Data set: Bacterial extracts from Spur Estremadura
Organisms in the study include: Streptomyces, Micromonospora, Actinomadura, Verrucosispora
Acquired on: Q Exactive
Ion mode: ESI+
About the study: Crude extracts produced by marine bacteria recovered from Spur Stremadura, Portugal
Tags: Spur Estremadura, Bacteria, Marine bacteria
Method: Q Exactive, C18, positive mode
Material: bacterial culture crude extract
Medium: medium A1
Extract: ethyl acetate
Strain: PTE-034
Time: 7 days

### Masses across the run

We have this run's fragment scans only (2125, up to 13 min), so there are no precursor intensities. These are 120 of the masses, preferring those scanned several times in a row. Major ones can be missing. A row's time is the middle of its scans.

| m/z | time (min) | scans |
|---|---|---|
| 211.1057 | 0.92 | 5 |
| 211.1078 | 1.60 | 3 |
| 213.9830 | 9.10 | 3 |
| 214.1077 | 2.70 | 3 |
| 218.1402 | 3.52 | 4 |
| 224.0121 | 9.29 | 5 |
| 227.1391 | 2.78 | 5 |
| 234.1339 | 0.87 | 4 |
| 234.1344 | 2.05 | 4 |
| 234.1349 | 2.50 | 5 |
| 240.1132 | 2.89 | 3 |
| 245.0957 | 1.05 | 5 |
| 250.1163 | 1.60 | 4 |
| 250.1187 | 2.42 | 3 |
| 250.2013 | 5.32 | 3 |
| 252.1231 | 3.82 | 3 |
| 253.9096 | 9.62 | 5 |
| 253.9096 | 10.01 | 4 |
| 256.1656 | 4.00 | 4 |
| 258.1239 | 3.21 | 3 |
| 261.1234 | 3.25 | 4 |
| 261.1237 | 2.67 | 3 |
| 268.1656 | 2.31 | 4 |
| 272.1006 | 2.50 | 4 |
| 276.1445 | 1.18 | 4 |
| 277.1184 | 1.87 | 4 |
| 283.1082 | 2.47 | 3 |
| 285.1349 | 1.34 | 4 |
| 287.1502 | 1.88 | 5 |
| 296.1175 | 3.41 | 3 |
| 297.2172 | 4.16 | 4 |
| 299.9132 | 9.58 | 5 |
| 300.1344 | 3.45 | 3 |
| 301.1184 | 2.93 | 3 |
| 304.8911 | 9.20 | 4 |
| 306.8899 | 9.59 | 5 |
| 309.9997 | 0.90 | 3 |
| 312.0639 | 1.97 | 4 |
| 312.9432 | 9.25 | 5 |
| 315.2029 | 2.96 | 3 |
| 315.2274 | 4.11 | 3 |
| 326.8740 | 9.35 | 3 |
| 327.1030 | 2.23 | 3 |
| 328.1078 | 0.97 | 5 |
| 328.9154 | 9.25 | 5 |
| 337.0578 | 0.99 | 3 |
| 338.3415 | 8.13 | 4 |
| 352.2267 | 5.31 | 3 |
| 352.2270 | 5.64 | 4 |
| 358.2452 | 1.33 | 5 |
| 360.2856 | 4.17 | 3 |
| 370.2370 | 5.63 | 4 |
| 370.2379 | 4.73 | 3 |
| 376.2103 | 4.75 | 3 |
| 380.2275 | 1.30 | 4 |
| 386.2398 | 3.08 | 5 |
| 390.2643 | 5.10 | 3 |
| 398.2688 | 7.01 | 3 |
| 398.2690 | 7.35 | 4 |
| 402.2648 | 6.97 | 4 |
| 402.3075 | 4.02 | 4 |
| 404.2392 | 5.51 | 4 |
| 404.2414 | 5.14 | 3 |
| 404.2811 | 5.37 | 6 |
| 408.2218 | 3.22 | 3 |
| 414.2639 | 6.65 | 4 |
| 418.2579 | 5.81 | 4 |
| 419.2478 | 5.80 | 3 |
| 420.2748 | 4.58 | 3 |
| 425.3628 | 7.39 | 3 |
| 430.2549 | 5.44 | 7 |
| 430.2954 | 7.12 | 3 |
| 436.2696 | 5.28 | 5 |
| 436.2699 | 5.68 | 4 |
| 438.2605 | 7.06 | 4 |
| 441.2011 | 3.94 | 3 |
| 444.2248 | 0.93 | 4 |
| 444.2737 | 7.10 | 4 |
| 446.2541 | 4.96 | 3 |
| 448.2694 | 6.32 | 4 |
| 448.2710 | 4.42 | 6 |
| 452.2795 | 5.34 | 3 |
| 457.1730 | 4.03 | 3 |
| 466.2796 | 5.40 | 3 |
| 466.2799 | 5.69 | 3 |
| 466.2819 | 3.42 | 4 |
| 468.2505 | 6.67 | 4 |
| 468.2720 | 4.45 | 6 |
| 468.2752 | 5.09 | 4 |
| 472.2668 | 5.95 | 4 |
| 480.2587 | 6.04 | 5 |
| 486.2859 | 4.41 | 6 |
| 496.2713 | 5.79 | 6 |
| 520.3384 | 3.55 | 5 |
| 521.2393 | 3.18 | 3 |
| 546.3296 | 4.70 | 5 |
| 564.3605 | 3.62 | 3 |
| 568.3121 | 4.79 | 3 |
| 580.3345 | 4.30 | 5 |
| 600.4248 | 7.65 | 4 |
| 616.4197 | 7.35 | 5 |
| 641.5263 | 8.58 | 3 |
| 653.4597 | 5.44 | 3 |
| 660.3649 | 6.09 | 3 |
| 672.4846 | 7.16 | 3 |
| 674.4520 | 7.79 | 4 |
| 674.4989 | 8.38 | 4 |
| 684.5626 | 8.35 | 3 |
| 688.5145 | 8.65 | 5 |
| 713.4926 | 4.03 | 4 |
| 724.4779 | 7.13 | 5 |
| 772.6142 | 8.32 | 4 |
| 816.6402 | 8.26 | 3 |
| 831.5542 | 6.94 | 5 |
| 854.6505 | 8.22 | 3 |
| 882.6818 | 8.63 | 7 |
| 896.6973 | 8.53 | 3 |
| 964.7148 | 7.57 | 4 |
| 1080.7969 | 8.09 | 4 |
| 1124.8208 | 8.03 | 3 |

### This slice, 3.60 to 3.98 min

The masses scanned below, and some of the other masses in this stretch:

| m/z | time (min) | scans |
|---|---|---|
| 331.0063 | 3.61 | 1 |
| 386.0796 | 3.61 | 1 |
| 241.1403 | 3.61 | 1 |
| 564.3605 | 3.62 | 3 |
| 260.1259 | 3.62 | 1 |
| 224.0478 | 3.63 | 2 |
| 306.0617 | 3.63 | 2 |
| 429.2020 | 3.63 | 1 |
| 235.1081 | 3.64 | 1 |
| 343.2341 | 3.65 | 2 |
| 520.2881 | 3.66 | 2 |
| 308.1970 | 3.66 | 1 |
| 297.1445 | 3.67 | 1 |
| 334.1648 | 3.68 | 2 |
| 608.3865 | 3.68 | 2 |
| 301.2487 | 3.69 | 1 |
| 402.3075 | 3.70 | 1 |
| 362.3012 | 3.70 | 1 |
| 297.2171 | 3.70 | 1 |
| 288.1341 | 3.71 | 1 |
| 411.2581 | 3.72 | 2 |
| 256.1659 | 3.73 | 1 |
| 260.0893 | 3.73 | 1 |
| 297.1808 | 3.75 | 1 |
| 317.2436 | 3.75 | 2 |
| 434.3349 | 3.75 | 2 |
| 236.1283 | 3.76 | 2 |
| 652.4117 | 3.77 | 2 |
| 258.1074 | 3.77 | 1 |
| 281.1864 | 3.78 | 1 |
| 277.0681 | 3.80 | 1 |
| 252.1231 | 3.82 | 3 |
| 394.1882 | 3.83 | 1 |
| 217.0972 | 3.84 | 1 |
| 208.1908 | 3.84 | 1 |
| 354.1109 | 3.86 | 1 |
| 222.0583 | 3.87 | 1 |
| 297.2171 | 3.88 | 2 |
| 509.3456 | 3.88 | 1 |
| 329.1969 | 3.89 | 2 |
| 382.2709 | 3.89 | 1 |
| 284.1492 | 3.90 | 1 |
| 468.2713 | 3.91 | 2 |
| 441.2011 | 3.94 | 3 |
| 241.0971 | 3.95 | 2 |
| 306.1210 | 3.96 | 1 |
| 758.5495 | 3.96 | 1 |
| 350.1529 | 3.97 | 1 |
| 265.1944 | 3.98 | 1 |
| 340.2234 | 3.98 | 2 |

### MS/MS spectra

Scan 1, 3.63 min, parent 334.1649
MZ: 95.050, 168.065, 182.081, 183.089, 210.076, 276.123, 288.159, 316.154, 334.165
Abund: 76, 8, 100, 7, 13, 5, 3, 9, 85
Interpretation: C18H24NO5+; most likely C18H23NO5 as [M+H]+. No structure assigned. Confidence 0.99.
Annotated peaks: 95.050 = C6H7O+; 168.065 = C8H10NO3+; 182.081 = C9H12NO3+; 210.076 = C10H12NO4+; 276.123 = C15H18NO4+ (C3H6O lost); 316.154 = C18H22NO4+ (H2O lost); 334.165 = precursor

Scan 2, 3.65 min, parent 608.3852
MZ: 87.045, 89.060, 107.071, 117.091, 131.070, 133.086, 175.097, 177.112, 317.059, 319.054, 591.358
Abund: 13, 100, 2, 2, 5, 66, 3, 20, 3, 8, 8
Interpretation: Level 3: C26H54O14 | [M+NH4]+ | HO-PEG13-OH or isomer | OCCOCCOCCOCCOCCOCCOCCOCCOCCOCCOCCOCCOCCO.
Annotated peaks: 87.045 = C4H7O2+; 89.060 = C4H9O2+; 117.091 = C6H13O2+; 133.086 = C6H13O3+; 177.112 = C8H17O4+

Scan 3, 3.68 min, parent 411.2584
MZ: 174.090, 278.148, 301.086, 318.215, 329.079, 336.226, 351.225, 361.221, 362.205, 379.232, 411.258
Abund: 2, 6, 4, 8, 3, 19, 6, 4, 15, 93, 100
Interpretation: Losses from the precursor: CH4O to 379.232, C2H5NO2 to 336.226.

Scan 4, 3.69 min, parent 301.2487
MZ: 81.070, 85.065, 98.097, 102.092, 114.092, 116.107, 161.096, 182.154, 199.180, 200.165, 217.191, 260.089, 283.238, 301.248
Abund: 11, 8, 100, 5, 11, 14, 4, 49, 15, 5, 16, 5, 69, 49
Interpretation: C16H33N2O3+; most likely C16H32N2O3 as [M+H]+. No structure assigned. Confidence 0.97.
Annotated peaks: 81.070 = C6H9+; 85.065 = C5H9O+; 98.097 = C6H12N+; 102.092 = C5H12NO+; 114.092 = C6H12NO+; 116.107 = C6H14NO+; 161.096 = C11H13O+; 182.154 = C11H20NO+; 199.180 = C11H23N2O+; 200.165 = C11H22NO2+; 217.191 = C11H25N2O2+ (C5H8O lost); 283.238 = C16H31N2O2+ (H2O lost); 301.248 = precursor

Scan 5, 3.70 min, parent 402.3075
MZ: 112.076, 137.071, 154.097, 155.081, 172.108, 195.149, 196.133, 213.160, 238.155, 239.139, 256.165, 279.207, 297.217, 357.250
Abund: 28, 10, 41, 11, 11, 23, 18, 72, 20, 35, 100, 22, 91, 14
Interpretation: Losses from the precursor: C2H7N to 357.250. Fragments with one fitting formula: 172.108 C7H14N3O2+, 154.097 C7H12N3O+.

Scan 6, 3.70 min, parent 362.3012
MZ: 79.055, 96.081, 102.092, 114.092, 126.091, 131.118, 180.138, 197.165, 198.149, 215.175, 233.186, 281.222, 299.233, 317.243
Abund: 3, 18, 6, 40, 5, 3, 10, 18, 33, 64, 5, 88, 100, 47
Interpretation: Losses from the precursor: C2H7N to 317.243. Fragments with one fitting formula: 102.092 C5H12NO+, 96.081 C6H10N+. Ranked ion formulas (unconfirmed): C18H40N3O4+ 0.25.

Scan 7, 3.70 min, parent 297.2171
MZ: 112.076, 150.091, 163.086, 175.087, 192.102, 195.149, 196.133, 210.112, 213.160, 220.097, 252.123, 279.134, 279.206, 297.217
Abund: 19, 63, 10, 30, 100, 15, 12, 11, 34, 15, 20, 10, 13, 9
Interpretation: Best ion formula, uncertain: C16H29N2O3+. This scan alone may not settle the call. Confidence 0.89.
Annotated peaks: 112.076 = C6H10NO+; 150.091 = C9H12NO+; 163.086 = C9H11N2O+; 195.149 = C11H19N2O+; 196.133 = C11H18NO2+; 210.112 = C11H16NO3+ (C5H13N lost); 213.160 = C11H21N2O2+ (C5H8O lost); 279.206 = C16H27N2O2+ (H2O lost); 297.217 = precursor

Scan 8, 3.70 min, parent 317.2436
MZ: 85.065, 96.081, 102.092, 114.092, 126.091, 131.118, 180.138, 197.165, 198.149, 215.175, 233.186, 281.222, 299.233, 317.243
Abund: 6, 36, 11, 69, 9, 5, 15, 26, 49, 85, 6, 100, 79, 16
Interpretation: Ion formula C16H33N2O4+; adduct and structure open. Confidence 0.99.
Annotated peaks: 85.065 = C5H9O+; 96.081 = C6H10N+; 102.092 = C5H12NO+; 114.092 = C6H12NO+; 126.091 = C7H12NO+; 131.118 = C6H15N2O+; 197.165 = C11H21N2O+; 198.149 = C11H20NO2+; 215.175 = C11H23N2O2+; 233.186 = C11H25N2O3+ (C5H8O lost); 281.222 = C16H29N2O2+ (2 H2O lost); 299.233 = C16H31N2O3+ (H2O lost); 317.243 = precursor

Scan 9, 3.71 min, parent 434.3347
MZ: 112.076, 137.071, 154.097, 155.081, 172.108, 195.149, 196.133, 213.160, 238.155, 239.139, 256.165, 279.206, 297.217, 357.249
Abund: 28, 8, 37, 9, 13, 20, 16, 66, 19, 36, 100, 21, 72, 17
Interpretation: Fragments with one fitting formula: 154.097 C7H12N3O+.

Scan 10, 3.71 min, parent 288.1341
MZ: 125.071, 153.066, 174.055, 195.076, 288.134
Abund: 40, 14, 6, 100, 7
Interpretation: Ion formula C15H18N3O3+; adduct and structure open. Confidence 1.00.
Annotated peaks: 125.071 = C6H9N2O+; 153.066 = C7H9N2O2+; 174.055 = C10H8NO2+; 195.076 = C9H11N2O3+ (C6H7N lost); 288.134 = precursor

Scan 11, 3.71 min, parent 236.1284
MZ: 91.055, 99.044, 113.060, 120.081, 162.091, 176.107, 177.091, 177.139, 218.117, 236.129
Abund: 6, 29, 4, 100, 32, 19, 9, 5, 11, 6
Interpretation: Ion formula C13H18NO3+; adduct and structure open. Confidence 1.00. Class: Carboxylic acids and derivatives.
Annotated peaks: 91.055 = C7H7+; 99.044 = C5H7O2+; 120.081 = C8H10N+; 162.091 = C10H12NO+ (C3H6O2 lost); 176.107 = C11H14NO+ (C2H4O2 lost); 177.091 = C11H13O2+ (C2H5NO lost); 218.117 = C13H16NO2+ (H2O lost); 236.129 = precursor

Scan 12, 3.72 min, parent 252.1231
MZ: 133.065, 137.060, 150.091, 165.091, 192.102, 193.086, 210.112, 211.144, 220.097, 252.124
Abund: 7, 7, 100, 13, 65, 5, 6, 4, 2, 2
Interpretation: C13H18NO4+; most likely C13H17NO4 as [M+H]+. No structure assigned. Confidence 0.95. Class: Carboxylic acids and derivatives.
Candidates for C13H17NO4 [M+H]+, with the chance of each: methyl (2S)-2-acetamido-3-(4-methoxyphenyl)propanoate, COC(=O)C(Cc1ccc(OC)cc1)NC(C)=O: 0.11; COC(=O)C(C)(Cc1ccc(O)cc1)NC(C)=O: 0.04; not listed: 0.85
Annotated peaks: 133.065 = C9H9O+; 137.060 = C8H9O2+; 150.091 = C9H12NO+; 165.091 = C10H13O2+ (C3H5NO2 lost); 192.102 = C11H14NO2+ (C2H4O2 lost); 193.086 = C11H13O3+ (C2H5NO lost); 210.112 = C11H16NO3+ (C2H2O lost); 252.124 = precursor

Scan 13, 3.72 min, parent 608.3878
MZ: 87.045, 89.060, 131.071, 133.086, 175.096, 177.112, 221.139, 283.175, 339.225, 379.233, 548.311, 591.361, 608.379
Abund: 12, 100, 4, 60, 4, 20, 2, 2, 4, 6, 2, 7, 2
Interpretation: Level 3: C26H54O14 | [M+NH4]+ | HO-PEG13-OH or isomer | OCCOCCOCCOCCOCCOCCOCCOCCOCCOCCOCCOCCOCCO.
Annotated peaks: 87.045 = C4H7O2+; 89.060 = C4H9O2+; 133.086 = C6H13O3+; 177.112 = C8H17O4+; 221.139 = C10H21O5+; 608.379 = precursor

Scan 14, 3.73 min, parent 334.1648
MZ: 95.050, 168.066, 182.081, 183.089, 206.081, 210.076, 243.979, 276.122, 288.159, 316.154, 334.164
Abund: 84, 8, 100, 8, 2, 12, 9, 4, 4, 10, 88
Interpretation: C18H24NO5+; most likely C18H23NO5 as [M+H]+. No structure assigned. Confidence 0.99.
Annotated peaks: 95.050 = C6H7O+; 168.066 = C8H10NO3+; 182.081 = C9H12NO3+; 210.076 = C10H12NO4+; 276.122 = C15H18NO4+ (C3H6O lost); 316.154 = C18H22NO4+ (H2O lost); 334.164 = precursor

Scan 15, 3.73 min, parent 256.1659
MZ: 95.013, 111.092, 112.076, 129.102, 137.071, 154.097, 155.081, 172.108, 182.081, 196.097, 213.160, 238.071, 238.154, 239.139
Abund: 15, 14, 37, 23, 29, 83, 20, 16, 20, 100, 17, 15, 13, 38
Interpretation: Best ion formula, uncertain: C12H22N3O3+. Confidence 0.75.
Annotated peaks: 95.013 = C5H3O2+; 111.092 = C6H11N2+; 112.076 = C6H10NO+; 129.102 = C6H13N2O+; 137.071 = C7H9N2O+; 154.097 = C7H12N3O+; 155.081 = C7H11N2O2+; 172.108 = C7H14N3O2+ (C5H8O lost); 182.081 = C9H12NO3+ (C3H10N2 lost); 196.097 = C10H14NO3+ (C2H8N2 lost); 213.160 = C11H21N2O2+ (HNCO lost); 238.154 = C12H20N3O2+ (H2O lost); 239.139 = C12H19N2O3+ (NH3 lost)

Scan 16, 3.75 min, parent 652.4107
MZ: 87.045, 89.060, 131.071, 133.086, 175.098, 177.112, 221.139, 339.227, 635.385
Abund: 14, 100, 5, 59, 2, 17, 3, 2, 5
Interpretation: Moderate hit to HO-PEG14-OH, C(COCCOCCOCCOCCOCCOCCOCCOCCOCCOCCO)OCCOCCOCCO; C28H58O15 as [M+NH4]+. The formula is firmer than the structure.
Annotated peaks: 87.045 = C4H7O2+; 89.060 = C4H9O2+; 131.071 = C6H11O3+; 133.086 = C6H13O3+; 175.098 = C8H15O4+; 177.112 = C8H17O4+; 221.139 = C10H21O5+; 635.385 = C28H59O15+ (NH3 lost)

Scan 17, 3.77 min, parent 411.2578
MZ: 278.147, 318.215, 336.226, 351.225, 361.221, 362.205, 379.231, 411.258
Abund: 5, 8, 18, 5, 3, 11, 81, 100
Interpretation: Losses from the precursor: CH4O to 379.231, C2H5NO2 to 336.226.

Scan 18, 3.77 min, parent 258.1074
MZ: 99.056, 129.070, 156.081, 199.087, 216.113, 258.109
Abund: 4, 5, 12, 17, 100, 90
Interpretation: Fragments with one fitting formula: 156.081 C11H10N+, 129.070 C10H9+.

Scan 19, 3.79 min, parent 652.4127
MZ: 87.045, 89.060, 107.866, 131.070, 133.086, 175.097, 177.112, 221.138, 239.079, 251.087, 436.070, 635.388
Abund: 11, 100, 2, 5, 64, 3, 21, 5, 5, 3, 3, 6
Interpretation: C28H58O15, [M+NH4]+: HO-PEG14-OH or an isomer (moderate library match). OCCOCCOCCOCCOCCOCCOCCOCCOCCOCCOCCOCCOCCOCCO.
Annotated peaks: 87.045 = C4H7O2+; 89.060 = C4H9O2+; 131.070 = C6H11O3+; 133.086 = C6H13O3+; 175.097 = C8H15O4+; 177.112 = C8H17O4+; 221.138 = C10H21O5+; 635.388 = C28H59O15+ (NH3 lost)

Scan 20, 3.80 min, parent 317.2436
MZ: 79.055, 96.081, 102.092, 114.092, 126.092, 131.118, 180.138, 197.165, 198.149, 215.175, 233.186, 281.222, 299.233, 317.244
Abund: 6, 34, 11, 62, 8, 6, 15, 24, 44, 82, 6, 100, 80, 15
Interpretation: C16H33N2O4+; most likely C16H32N2O4 as [M+H]+. No structure assigned. Confidence 0.99.
Annotated peaks: 79.055 = C6H7+; 96.081 = C6H10N+; 102.092 = C5H12NO+; 114.092 = C6H12NO+; 126.092 = C7H12NO+; 131.118 = C6H15N2O+; 197.165 = C11H21N2O+; 198.149 = C11H20NO2+; 215.175 = C11H23N2O2+; 233.186 = C11H25N2O3+ (C5H8O lost); 281.222 = C16H29N2O2+ (2 H2O lost); 299.233 = C16H31N2O3+ (H2O lost); 317.244 = precursor

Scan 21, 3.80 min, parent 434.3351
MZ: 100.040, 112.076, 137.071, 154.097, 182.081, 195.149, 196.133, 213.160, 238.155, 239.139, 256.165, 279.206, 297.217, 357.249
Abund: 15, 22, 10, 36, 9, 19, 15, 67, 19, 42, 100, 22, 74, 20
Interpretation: Fragments with one fitting formula: 154.097 C7H12N3O+, 100.040 C4H6NO2+.

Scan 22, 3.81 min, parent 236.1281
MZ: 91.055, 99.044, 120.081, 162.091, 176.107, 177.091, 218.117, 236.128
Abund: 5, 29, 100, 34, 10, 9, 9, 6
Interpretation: Ion formula C13H18NO3+; adduct and structure open. Confidence 0.99. Class: Benzene and substituted derivatives.
Annotated peaks: 91.055 = C7H7+; 99.044 = C5H7O2+; 120.081 = C8H10N+; 162.091 = C10H12NO+ (C3H6O2 lost); 176.107 = C11H14NO+ (C2H4O2 lost); 177.091 = C11H13O2+ (C2H5NO lost); 218.117 = C13H16NO2+ (H2O lost); 236.128 = precursor

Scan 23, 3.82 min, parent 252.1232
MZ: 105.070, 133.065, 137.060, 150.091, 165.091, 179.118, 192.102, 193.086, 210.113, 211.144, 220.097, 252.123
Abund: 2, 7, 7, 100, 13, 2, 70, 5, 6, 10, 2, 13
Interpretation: C13H18NO4+; most likely C13H17NO4 as [M+H]+. No structure assigned. Confidence 0.95. Class: Carboxylic acids and derivatives.
Candidates for C13H17NO4 [M+H]+, with the chance of each: methyl (2S)-2-acetamido-3-(4-methoxyphenyl)propanoate, COC(=O)C(Cc1ccc(OC)cc1)NC(C)=O: 0.11; COC(=O)C(C)(Cc1ccc(O)cc1)NC(C)=O: 0.04; not listed: 0.85
Annotated peaks: 133.065 = C9H9O+; 137.060 = C8H9O2+; 150.091 = C9H12NO+; 165.091 = C10H13O2+ (C3H5NO2 lost); 192.102 = C11H14NO2+ (C2H4O2 lost); 193.086 = C11H13O3+ (C2H5NO lost); 210.113 = C11H16NO3+ (C2H2O lost); 252.123 = precursor

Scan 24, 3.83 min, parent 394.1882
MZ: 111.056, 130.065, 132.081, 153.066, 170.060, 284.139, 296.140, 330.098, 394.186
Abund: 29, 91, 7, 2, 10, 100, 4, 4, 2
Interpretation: Fragments with one fitting formula: 132.081 C9H10N+, 130.065 C9H8N+, 111.056 C5H7N2O+. Ranked ion formulas (unconfirmed): C21H24N5O3+ 0.34.

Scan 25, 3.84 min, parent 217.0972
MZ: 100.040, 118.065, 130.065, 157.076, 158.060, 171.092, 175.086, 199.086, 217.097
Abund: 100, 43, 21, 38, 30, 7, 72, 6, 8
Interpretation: Ion formula C12H13N2O2+; adduct and structure open. Confidence 1.00. Class: Indoles and derivatives.
Annotated peaks: 100.040 = C4H6NO2+; 118.065 = C8H8N+ (C4H5NO2 lost); 130.065 = C9H8N+ (C3H5NO2 lost); 157.076 = C10H9N2+ (C2H4O2 lost); 158.060 = C10H8NO+ (C2H5NO lost); 171.092 = C11H11N2+ (CH2O2 lost); 175.086 = C10H11N2O+ (C2H2O lost); 199.086 = C12H11N2O+ (H2O lost); 217.097 = precursor

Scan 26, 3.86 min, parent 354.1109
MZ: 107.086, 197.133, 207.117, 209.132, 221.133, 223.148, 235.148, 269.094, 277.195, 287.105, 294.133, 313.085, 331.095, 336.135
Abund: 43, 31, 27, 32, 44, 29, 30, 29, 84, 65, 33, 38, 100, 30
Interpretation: Fragments with one fitting formula: 107.086 C8H11+.

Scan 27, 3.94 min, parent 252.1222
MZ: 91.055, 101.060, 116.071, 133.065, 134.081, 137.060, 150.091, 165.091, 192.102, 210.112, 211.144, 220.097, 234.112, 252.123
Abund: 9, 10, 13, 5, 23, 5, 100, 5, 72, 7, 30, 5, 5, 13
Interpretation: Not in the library, but it fragments like a known compound (CC(=O)N1CCc2ccccc2C1CC(=O)O) offset by +18.0106 = +H2O. 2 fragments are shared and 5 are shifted. That gives C13H18NO4+. Treat the relationship as a lead only.
Annotated peaks: 91.055 = C7H7+; 133.065 = C9H9O+; 150.091 = C9H12NO+; 192.102 = C11H14NO2+ (C2H4O2 lost); 210.112 = C11H16NO3+ (C2H2O lost); 234.112 = C13H16NO3+ (H2O lost); 252.123 = precursor

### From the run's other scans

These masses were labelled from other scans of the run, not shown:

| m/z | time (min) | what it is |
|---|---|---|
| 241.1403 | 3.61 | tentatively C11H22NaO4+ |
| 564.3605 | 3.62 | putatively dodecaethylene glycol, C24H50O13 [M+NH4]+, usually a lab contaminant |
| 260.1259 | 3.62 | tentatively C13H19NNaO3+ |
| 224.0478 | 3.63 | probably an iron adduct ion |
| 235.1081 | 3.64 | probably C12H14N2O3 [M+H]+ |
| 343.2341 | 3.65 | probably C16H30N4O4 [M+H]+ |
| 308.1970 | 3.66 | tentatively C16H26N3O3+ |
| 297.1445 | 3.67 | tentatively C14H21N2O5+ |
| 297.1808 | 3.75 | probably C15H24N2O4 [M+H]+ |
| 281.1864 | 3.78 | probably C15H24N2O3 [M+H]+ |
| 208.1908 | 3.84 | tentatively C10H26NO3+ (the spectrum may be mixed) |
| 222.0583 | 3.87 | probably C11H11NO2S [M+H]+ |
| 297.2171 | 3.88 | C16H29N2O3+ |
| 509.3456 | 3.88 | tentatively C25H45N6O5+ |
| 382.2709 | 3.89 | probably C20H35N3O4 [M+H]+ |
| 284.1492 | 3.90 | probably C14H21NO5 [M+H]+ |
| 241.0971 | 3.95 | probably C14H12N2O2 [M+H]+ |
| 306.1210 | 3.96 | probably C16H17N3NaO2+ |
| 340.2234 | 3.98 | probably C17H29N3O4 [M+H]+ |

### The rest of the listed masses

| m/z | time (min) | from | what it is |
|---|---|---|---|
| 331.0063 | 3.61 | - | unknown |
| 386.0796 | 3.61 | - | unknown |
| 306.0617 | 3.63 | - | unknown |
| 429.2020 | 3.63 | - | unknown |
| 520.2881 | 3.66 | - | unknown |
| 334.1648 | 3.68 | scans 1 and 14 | probably C18H23NO5 [M+H]+ |
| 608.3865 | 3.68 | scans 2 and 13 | tentatively HO-PEG13-OH or an isomer, C26H54O14 [M+NH4]+, usually a lab contaminant |
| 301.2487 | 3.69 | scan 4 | probably C16H32N2O3 [M+H]+ |
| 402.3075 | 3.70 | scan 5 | unknown |
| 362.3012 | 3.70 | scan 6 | unknown |
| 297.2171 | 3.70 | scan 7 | tentatively C16H29N2O3+ |
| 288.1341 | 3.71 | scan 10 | C15H18N3O3+ |
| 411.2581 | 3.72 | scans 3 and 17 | unknown |
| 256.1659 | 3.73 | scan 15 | tentatively C12H22N3O3+ |
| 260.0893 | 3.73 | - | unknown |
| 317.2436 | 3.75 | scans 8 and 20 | probably C16H32N2O4 [M+H]+ |
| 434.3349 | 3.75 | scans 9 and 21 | unknown |
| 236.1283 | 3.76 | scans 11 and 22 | C13H18NO3+ |
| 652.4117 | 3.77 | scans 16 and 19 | tentatively HO-PEG14-OH or an isomer, C28H58O15 [M+NH4]+, usually a lab contaminant |
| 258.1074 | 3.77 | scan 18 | unknown |
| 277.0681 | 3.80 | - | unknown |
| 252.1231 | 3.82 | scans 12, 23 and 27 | probably C13H17NO4 [M+H]+ |
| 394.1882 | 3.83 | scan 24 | unknown |
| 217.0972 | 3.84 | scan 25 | C12H13N2O2+ |
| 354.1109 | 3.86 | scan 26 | unknown |
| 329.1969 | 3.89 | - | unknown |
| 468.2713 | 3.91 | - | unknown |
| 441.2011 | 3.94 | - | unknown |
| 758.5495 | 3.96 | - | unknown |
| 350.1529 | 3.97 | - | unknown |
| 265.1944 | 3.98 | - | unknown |